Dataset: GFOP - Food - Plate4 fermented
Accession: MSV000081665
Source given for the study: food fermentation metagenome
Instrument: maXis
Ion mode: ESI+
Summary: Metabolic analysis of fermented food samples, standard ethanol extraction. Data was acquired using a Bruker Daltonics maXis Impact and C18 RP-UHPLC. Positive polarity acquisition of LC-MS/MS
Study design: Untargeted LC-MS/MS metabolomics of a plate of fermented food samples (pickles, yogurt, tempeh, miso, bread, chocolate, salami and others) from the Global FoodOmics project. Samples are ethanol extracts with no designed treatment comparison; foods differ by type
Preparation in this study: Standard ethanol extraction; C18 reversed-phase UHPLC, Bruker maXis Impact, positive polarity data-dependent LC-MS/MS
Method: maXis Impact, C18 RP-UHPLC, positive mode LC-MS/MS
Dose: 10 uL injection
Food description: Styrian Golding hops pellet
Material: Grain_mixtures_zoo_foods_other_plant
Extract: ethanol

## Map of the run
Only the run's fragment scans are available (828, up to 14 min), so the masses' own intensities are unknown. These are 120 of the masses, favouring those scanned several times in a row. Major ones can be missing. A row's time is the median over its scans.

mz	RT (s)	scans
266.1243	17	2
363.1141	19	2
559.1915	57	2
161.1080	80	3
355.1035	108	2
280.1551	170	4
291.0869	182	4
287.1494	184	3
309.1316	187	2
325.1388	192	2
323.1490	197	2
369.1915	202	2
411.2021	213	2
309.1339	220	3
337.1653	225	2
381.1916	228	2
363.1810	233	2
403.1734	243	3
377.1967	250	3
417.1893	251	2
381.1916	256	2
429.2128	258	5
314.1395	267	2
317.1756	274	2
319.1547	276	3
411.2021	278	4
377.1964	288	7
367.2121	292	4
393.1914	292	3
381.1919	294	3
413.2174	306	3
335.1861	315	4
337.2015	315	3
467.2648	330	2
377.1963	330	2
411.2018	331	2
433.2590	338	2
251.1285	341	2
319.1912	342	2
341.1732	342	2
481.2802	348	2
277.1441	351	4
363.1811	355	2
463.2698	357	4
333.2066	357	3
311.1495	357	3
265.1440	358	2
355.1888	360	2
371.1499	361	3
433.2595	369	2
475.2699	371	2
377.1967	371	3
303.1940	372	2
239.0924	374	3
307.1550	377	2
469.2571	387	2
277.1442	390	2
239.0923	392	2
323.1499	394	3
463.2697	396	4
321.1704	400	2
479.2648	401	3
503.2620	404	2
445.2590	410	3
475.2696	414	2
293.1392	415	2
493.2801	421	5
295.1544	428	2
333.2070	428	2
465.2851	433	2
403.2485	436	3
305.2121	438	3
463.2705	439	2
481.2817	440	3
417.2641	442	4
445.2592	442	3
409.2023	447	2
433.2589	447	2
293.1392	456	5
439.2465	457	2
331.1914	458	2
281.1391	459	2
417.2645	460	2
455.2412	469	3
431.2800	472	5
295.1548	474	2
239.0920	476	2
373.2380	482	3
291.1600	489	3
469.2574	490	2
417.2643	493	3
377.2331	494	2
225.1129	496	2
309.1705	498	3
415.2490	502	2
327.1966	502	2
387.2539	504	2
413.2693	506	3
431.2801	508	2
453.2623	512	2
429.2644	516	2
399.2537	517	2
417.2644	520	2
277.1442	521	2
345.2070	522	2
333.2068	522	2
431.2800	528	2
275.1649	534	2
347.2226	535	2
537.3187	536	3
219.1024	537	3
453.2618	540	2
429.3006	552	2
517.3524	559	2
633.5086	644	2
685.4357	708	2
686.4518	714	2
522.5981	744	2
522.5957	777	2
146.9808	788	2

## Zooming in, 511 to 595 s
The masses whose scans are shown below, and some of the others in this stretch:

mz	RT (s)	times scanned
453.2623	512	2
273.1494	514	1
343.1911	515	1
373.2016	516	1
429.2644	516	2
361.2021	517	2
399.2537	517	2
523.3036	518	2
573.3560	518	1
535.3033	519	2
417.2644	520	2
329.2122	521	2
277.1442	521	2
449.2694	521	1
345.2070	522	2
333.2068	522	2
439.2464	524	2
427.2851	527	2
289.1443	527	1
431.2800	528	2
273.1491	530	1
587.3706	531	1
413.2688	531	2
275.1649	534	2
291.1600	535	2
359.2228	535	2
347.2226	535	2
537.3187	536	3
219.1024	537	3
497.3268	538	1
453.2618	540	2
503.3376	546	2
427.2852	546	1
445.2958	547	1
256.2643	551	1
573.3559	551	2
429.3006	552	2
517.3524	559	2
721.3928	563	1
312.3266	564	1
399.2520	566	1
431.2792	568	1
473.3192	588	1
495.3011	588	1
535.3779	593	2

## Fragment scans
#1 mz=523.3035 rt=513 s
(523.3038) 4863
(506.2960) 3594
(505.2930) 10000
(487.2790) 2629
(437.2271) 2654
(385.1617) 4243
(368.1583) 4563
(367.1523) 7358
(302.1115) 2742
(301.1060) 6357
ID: C30H44NaO6+; most likely C30H44O6 as [M+Na]+. No structure assigned.
Peaks:
  301.1060 C15H18NaO5+
  367.1523 C20H24NaO5+
  505.2930 C30H42NaO5+ (H2O lost)
  523.3038 precursor

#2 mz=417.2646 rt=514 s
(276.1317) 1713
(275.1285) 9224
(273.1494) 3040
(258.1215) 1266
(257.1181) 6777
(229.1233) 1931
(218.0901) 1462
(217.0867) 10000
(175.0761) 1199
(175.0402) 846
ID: C25H37O5+; most likely C25H36O5 as [M+H]+. No structure assigned.
Possible structures for C25H36O5 [M+H]+ (probability):
  Colupox a, CC(C)=CCC1(CC=C(C)C)C(=O)C(C(=O)C(C)C)=C2OC(C(C)(C)O)CC2=C1O 0.15
  something else 0.85
Peaks:
  175.0402 C10H7O3+
  175.0761 C11H11O2+
  217.0867 C13H13O3+
  229.1233 C15H17O2+
  257.1181 C16H17O3+
  273.1494 C17H21O3+
  275.1285 C16H19O4+

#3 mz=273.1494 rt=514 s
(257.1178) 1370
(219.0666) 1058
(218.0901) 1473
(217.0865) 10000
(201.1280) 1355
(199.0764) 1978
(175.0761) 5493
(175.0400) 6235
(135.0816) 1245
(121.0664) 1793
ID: Composition C17H21O3+; not identified further.
Peaks:
  121.0664 C8H9O+
  135.0816 C9H11O+
  175.0400 C10H7O3+ (C7H14 lost)
  175.0761 C11H11O2+ (C6H10O lost)
  199.0764 C13H11O2+ (C4H10O lost)
  201.1280 C14H17O+ (C3H4O2 lost)
  217.0865 C13H13O3+ (C4H8 lost)
  257.1178 C16H17O3+ (CH4 lost)

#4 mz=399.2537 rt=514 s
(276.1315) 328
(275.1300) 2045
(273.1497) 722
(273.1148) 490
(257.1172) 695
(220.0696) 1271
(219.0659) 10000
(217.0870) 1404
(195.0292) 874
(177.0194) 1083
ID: Best ion formula, uncertain: C25H35O4+.
Peaks:
  177.0194 C9H5O4+
  217.0870 C13H13O3+
  219.0659 C12H11O4+
  257.1172 C16H17O3+
  273.1148 C16H17O4+
  273.1497 C17H21O3+
  275.1300 C16H19O4+

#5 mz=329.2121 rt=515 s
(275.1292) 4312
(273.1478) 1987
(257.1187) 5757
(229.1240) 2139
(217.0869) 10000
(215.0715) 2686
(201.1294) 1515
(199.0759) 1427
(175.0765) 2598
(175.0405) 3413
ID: Composition C21H29O3+; not identified further.
Possible structures for C21H28O3 [M+H]+ (probability):
  COc1c(CC=C(C)C)c(O)c2c(c1CC=C(C)C)OC(C)=CC2 0.10
  something else 0.90
Peaks:
  175.0405 C10H7O3+
  175.0765 C11H11O2+
  199.0759 C13H11O2+
  201.1294 C14H17O+
  215.0715 C13H11O3+
  217.0869 C13H13O3+
  229.1240 C15H17O2+
  257.1187 C16H17O3+ (C5H12 lost)

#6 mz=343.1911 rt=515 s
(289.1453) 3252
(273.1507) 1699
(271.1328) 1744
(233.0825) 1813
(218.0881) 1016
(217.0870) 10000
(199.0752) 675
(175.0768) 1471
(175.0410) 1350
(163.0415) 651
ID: Best ion formula, uncertain: C21H27O4+.
Peaks:
  175.0768 C11H11O2+
  217.0870 C13H13O3+
  233.0825 C13H13O4+
  271.1328 C17H19O3+ (C4H8O lost)
  273.1507 C17H21O3+ (C4H6O lost)
  289.1453 C17H21O4+ (C4H6 lost)

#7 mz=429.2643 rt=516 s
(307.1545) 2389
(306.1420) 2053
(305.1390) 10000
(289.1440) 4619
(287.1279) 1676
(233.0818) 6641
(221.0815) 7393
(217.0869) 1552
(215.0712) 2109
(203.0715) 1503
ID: C26H37O5+; most likely C26H36O5 as [M+H]+. No structure assigned.
Peaks:
  203.0715 C12H11O3+
  215.0712 C13H11O3+
  217.0869 C13H13O3+
  221.0815 C12H13O4+
  233.0818 C13H13O4+
  287.1279 C17H19O4+
  289.1440 C17H21O4+
  305.1390 C17H21O5+
  307.1545 C17H23O5+

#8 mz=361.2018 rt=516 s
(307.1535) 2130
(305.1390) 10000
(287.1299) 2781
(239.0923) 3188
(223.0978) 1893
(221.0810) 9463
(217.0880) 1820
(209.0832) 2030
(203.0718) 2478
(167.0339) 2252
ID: Composition C21H29O5+; not identified further.
Peaks:
  167.0339 C8H7O4+
  203.0718 C12H11O3+
  217.0880 C13H13O3+
  221.0810 C12H13O4+
  223.0978 C12H15O4+
  239.0923 C12H15O5+
  287.1299 C17H19O4+ (C4H10O lost)
  305.1390 C17H21O5+ (C4H8 lost)

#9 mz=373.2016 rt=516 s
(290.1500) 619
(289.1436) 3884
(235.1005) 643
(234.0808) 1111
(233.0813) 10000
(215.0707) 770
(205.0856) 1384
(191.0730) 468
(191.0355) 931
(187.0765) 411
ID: C22H29O5+; most likely C22H28O5 as [M+H]+. No structure assigned.
Peaks:
  187.0765 C12H11O2+
  191.0355 C10H7O4+
  215.0707 C13H11O3+
  233.0813 C13H13O4+
  289.1436 C17H21O4+ (C5H8O lost)

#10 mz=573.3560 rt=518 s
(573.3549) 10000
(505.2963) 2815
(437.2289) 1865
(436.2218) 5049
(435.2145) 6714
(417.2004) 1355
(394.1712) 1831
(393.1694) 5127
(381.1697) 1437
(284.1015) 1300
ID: Mass differences fit C5H8 to 505.2963. Formula: undetermined. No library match.

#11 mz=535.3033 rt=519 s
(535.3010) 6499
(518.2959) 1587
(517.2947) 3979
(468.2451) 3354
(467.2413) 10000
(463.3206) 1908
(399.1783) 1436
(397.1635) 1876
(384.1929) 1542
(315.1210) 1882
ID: Mass differences fit H2O to 517.2947, C5H8 to 467.2413. Formula: undetermined. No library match.

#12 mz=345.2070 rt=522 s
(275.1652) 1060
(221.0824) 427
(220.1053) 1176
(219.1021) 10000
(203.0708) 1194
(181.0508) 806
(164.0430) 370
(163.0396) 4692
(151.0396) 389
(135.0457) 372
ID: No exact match. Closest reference: Cannabigerolic acid, CCCCCc1cc(O)c(CC=C(C)CCC=C(C)C)c(O)c1C(=O)O ([M+H-H2O]+ 343.2268), shifted by +1.9793 (+O -CH2). That gives C21H29O4+. The formula is firmer than the structure.
Peaks:
  135.0457 C8H7O2+
  151.0396 C8H7O3+
  163.0396 C9H7O3+
  219.1021 C13H15O3+
  221.0824 C12H13O4+

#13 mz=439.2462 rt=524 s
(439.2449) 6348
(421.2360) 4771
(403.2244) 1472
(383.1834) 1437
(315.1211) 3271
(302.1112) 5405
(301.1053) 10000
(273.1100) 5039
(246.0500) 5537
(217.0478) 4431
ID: Elutes with scan 2, and together they fit one molecule, C25H36O5, as [M+H]+ there and [M+Na]+ here. That would make the ion C25H36NaO5+.
Possible structures for C25H36O5 [M+Na]+ (probability):
  CC(C)=CCC1(O)C(=O)C(CC=C(C)C)(CC=C(C)C)C(=O)C(C(=O)C(C)C)=C1O 0.12
  Colupox a, CC(C)=CCC1(CC=C(C)C)C(=O)C(C(=O)C(C)C)=C2OC(C(C)(C)O)CC2=C1O 0.08
  something else 0.80
Peaks:
  217.0478 C10H10NaO4+
  246.0500 C11H11NaO5+•
  273.1100 C14H18NaO4+
  301.1053 C15H18NaO5+
  315.1211 C16H20NaO5+
  383.1834 C21H28NaO5+ (C4H8 lost)
  421.2360 C25H34NaO4+ (H2O lost)
  439.2449 precursor

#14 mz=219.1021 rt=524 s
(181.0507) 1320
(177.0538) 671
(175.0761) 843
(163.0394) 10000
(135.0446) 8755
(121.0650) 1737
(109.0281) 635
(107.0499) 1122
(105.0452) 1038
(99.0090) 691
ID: Composition C13H15O3+; not identified further.
Peaks:
  99.0090 C4H3O3+
  107.0499 C7H7O+
  109.0281 C6H5O2+
  121.0650 C8H9O+ (C5H6O2 lost)
  135.0446 C8H7O2+ (C5H8O lost)
  163.0394 C9H7O3+ (C4H8 lost)
  175.0761 C11H11O2+ (C2H4O lost)

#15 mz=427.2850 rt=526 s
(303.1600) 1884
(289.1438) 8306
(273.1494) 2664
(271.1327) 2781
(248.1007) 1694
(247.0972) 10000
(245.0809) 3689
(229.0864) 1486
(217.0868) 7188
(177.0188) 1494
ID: Ranked ion formulas (unconfirmed): C27H39O4+ 0.85. Under C27H39O4+: peaks explained: 303.1600 C18H23O4+, 289.1438 C17H21O4+, 273.1494 C17H21O3+, 247.0972 C14H15O4+, 245.0809 C14H13O4+, 229.0864 C14H13O3+, 217.0868 C13H13O3+, 177.0188 C9H5O4+. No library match.

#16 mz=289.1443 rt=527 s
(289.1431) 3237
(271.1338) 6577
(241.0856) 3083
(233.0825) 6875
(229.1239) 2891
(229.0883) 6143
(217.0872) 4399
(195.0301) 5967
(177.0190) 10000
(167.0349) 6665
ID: Composition C17H21O4+; not identified further.
Peaks:
  167.0349 C8H7O4+
  177.0190 C9H5O4+
  217.0872 C13H13O3+ (C4H8O lost)
  229.1239 C15H17O2+ (C2H4O2 lost)
  233.0825 C13H13O4+ (C4H8 lost)
  271.1338 C17H19O3+ (H2O lost)
  289.1431 precursor

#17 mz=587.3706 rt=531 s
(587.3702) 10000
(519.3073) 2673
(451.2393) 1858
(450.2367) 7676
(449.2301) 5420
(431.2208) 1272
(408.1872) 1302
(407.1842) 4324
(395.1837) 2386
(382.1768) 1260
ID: Mass differences fit C5H8 to 519.3073. Ranked ion formulas (unconfirmed): C33H51N2O7+ 0.32. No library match.

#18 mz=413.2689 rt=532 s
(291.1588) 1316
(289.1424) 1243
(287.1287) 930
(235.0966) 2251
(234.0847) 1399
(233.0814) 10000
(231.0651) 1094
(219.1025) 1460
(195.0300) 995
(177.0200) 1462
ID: Best ion formula, uncertain: C26H37O4+.
Possible structures for C26H36O4 [M+H]+ (probability):
  CC(C)=CCC1=C2OC(C)(C)C=CC2(CC=C(C)C)C(=O)C(C(=O)CC(C)C)=C1O 0.14
  CCC(C)C(=O)C1=C(O)C(CC=C(C)C)=C2OC(C)(C)C=CC2(CC=C(C)C)C1=O (in silico) 0.04
  something else 0.82
Peaks:
  177.0200 C9H5O4+
  219.1025 C13H15O3+
  231.0651 C13H11O4+
  233.0814 C13H13O4+
  235.0966 C13H15O4+
  287.1287 C17H19O4+

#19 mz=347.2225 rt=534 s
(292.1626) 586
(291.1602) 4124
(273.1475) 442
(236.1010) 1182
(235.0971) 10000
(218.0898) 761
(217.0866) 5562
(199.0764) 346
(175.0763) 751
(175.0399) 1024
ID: [M+H]+ of C21H30O4; a weak lead is Deoxyhumulone, CC(C)=CCc1c(O)c(CC=C(C)C)c(O)c(C(=O)CC(C)C)c1O or something close to it.
Possible structures for C21H30O4 [M+H]+ (probability):
  Deoxyhumulone, CC(C)=CCc1c(O)c(CC=C(C)C)c(O)c(C(=O)CC(C)C)c1O 0.26
  deoxyadlupulone, CCC(C)C(=O)c1c(O)c(CC=C(C)C)c(O)c(CC=C(C)C)c1O 0.13
  something else 0.61
Peaks:
  175.0399 C10H7O3+
  175.0763 C11H11O2+
  217.0866 C13H13O3+
  235.0971 C13H15O4+
  291.1602 C17H23O4+ (C4H8 lost)

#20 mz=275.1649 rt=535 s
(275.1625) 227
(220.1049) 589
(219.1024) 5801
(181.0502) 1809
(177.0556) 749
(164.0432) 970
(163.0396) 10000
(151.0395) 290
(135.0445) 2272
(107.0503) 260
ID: Best ion formula, uncertain: C17H23O3+.
Possible structures for C17H22O3 [M+H]+ (probability):
  Nervogenic acid, CC(C)=CCc1cc(C(=O)O)cc(CC=C(C)C)c1O 0.21
  something else 0.79
Peaks:
  135.0445 C8H7O2+
  163.0396 C9H7O3+
  177.0556 C10H9O3+ (C7H14 lost)
  219.1024 C13H15O3+ (C4H8 lost)
  275.1625 precursor

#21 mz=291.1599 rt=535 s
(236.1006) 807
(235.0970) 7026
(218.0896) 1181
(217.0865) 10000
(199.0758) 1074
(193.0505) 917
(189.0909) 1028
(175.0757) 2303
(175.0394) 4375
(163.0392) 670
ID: C17H23O4+; most likely C17H22O4 as [M+H]+. No structure assigned.
Peaks:
  163.0392 C9H7O3+
  175.0394 C10H7O3+
  175.0757 C11H11O2+
  193.0505 C10H9O4+ (C7H14 lost)
  217.0865 C13H13O3+ (C4H10O lost)
  235.0970 C13H15O4+ (C4H8 lost)

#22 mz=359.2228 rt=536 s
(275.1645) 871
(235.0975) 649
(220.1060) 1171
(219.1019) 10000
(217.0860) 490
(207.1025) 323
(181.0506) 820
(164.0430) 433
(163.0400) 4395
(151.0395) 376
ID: C22H31O4+; most likely C22H30O4 as [M+H]+. No structure assigned.
Peaks:
  163.0400 C9H7O3+
  181.0506 C9H9O4+
  217.0860 C13H13O3+
  219.1019 C13H15O3+
  235.0975 C13H15O4+
  275.1645 C17H23O3+ (C5H8O lost)

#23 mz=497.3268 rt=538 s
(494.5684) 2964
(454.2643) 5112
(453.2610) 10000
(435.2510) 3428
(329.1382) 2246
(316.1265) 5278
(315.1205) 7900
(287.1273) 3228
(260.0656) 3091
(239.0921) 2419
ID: Formula: undetermined. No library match.

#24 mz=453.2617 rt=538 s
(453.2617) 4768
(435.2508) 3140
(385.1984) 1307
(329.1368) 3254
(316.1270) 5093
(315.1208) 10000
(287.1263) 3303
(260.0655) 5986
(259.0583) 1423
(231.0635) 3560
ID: Best ion formula, uncertain: C26H38NaO5+.
Peaks:
  231.0635 C11H12NaO4+
  259.0583 C12H12NaO5+
  260.0655 C12H13NaO5+•
  287.1263 C15H20NaO4+
  315.1208 C16H20NaO5+
  329.1368 C17H22NaO5+
  385.1984 C21H30NaO5+ (C5H8 lost)
  435.2508 C26H36NaO4+ (H2O lost)
  453.2617 precursor

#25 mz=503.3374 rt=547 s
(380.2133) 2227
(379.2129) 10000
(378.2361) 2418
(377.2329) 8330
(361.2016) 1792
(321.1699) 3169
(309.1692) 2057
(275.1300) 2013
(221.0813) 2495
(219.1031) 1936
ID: C30H47O6+; most likely C30H46O6 as [M+H]+. No structure assigned.
Peaks:
  219.1031 C13H15O3+
  221.0813 C12H13O4+
  275.1300 C16H19O4+
  321.1699 C18H25O5+
  361.2016 C21H29O5+
  377.2329 C22H33O5+
  379.2129 C21H31O6+

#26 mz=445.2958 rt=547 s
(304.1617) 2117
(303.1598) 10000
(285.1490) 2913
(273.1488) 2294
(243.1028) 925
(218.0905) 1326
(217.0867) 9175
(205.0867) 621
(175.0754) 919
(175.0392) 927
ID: C27H41O5+; most likely C27H40O5 as [M+H]+. No structure assigned.
Peaks:
  175.0392 C10H7O3+
  175.0754 C11H11O2+
  205.0867 C12H13O3+
  217.0867 C13H13O3+
  243.1028 C15H15O3+
  273.1488 C17H21O3+
  285.1490 C18H21O3+
  303.1598 C18H23O4+

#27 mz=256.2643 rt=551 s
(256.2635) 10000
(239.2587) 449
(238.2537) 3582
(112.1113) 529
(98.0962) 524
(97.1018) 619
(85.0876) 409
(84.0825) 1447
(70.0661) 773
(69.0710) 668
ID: C16H34NO+; most likely C16H33NO as [M+H]+. No structure assigned.
Peaks:
  69.0710 C5H9+
  70.0661 C4H8N+
  97.1018 C7H13+
  98.0962 C6H12N+
  238.2537 C16H32N+ (H2O lost)
  256.2635 precursor

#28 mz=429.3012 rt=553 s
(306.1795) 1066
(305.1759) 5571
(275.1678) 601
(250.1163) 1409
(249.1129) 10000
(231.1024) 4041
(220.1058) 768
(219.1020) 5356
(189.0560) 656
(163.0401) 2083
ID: C27H41O4+; most likely C27H40O4 as [M+H]+. No structure assigned.
Peaks:
  163.0401 C9H7O3+
  189.0560 C11H9O3+
  219.1020 C13H15O3+
  231.1024 C14H15O3+
  249.1129 C14H17O4+
  305.1759 C18H25O4+

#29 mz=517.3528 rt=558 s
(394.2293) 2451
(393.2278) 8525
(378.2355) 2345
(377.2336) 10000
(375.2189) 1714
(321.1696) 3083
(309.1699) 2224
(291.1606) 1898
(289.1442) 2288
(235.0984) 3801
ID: C31H49O6+; most likely C31H48O6 as [M+H]+. No structure assigned.
Peaks:
  235.0984 C13H15O4+
  289.1442 C17H21O4+
  291.1606 C17H23O4+
  309.1699 C17H25O5+
  321.1696 C18H25O5+
  375.2189 C22H31O5+
  377.2336 C22H33O5+
  393.2278 C22H33O6+

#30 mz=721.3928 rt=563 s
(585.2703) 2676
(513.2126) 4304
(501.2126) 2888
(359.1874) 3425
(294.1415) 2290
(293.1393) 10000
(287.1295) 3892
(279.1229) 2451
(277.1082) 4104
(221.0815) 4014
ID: Ranked ion formulas (unconfirmed): C37H57N2O12+ 0.09. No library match.

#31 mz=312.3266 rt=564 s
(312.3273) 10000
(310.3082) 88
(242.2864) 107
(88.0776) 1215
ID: Composition C20H42NO+; not identified further. A better scan would help confirm this.

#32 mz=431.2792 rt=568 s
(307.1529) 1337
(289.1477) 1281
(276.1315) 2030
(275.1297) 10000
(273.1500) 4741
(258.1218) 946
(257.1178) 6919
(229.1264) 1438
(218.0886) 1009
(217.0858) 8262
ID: Best ion formula, uncertain: C26H39O5+.
Peaks:
  257.1178 C16H17O3+
  273.1500 C17H21O3+
  275.1297 C16H19O4+

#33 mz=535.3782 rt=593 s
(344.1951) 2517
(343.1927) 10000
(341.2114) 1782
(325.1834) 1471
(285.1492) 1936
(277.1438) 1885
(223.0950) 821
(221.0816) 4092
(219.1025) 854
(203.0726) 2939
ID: Best ion formula, uncertain: C35H51O4+. Class: Prenol lipids.
Peaks:
  219.1025 C13H15O3+
  221.0816 C12H13O4+
  277.1438 C16H21O4+
  285.1492 C18H21O3+
  341.2114 C22H29O3+
  343.1927 C21H27O4+

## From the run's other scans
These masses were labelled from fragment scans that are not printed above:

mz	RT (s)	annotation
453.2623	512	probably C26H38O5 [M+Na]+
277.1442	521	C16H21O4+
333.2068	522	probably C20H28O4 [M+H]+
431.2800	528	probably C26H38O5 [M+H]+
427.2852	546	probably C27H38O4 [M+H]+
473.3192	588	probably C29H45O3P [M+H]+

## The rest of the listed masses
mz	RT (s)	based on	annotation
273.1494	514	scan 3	C17H21O3+
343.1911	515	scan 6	tentatively C21H27O4+
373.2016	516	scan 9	probably C22H28O5 [M+H]+
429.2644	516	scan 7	probably C26H36O5 [M+H]+
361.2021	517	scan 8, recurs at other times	C21H29O5+ (perhaps background, or a peak's tail)
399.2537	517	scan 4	tentatively C25H35O4+
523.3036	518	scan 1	probably C30H44O6 [M+Na]+
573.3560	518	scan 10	unknown
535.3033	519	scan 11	unknown
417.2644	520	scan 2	probably C25H36O5 [M+H]+
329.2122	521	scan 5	C21H29O3+
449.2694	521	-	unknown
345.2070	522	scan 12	C21H29O4+
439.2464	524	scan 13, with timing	probably [M+Na]+ of the molecule that gives 417.2644 (C25H36O5)
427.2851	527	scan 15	unknown
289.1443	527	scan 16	C17H21O4+
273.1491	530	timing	probably [M+H-H2O]+ of the molecule that gives 291.1600 (C17H22O4)
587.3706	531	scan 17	unknown
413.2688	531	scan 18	tentatively C26H37O4+
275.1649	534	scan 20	tentatively C17H23O3+
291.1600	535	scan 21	probably C17H22O4 [M+H]+
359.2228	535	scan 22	probably C22H30O4 [M+H]+
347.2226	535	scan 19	tentatively Deoxyhumulone or an isomer, C21H30O4 [M+H]+
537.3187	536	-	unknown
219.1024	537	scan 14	C13H15O3+
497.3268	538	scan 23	unknown
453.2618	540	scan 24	tentatively C26H38NaO5+
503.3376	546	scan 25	probably C30H46O6 [M+H]+
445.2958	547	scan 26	probably C27H40O5 [M+H]+
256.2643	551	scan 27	probably C16H33NO [M+H]+
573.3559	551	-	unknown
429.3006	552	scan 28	probably C27H40O4 [M+H]+
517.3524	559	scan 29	probably C31H48O6 [M+H]+
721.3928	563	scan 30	unknown
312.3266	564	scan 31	probably C20H42NO+
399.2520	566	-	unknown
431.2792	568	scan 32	tentatively C26H39O5+
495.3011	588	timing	probably [M+Na]+ of the molecule that gives 473.3192 (C29H45O3P)
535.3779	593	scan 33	tentatively C35H51O4+

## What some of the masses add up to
- At 520 s, 2 masses probably come from one molecule, C25H36O5: 417.2644 [M+H]+ and 439.2464 [M+Na]+.
- At 535 s, 2 masses probably come from one molecule, C17H22O4: 291.1600 [M+H]+ and 273.1491 [M+H-H2O]+.
- At 588 s, 2 masses probably come from one molecule, C29H45O3P: 473.3192 [M+H]+ and 495.3011 [M+Na]+.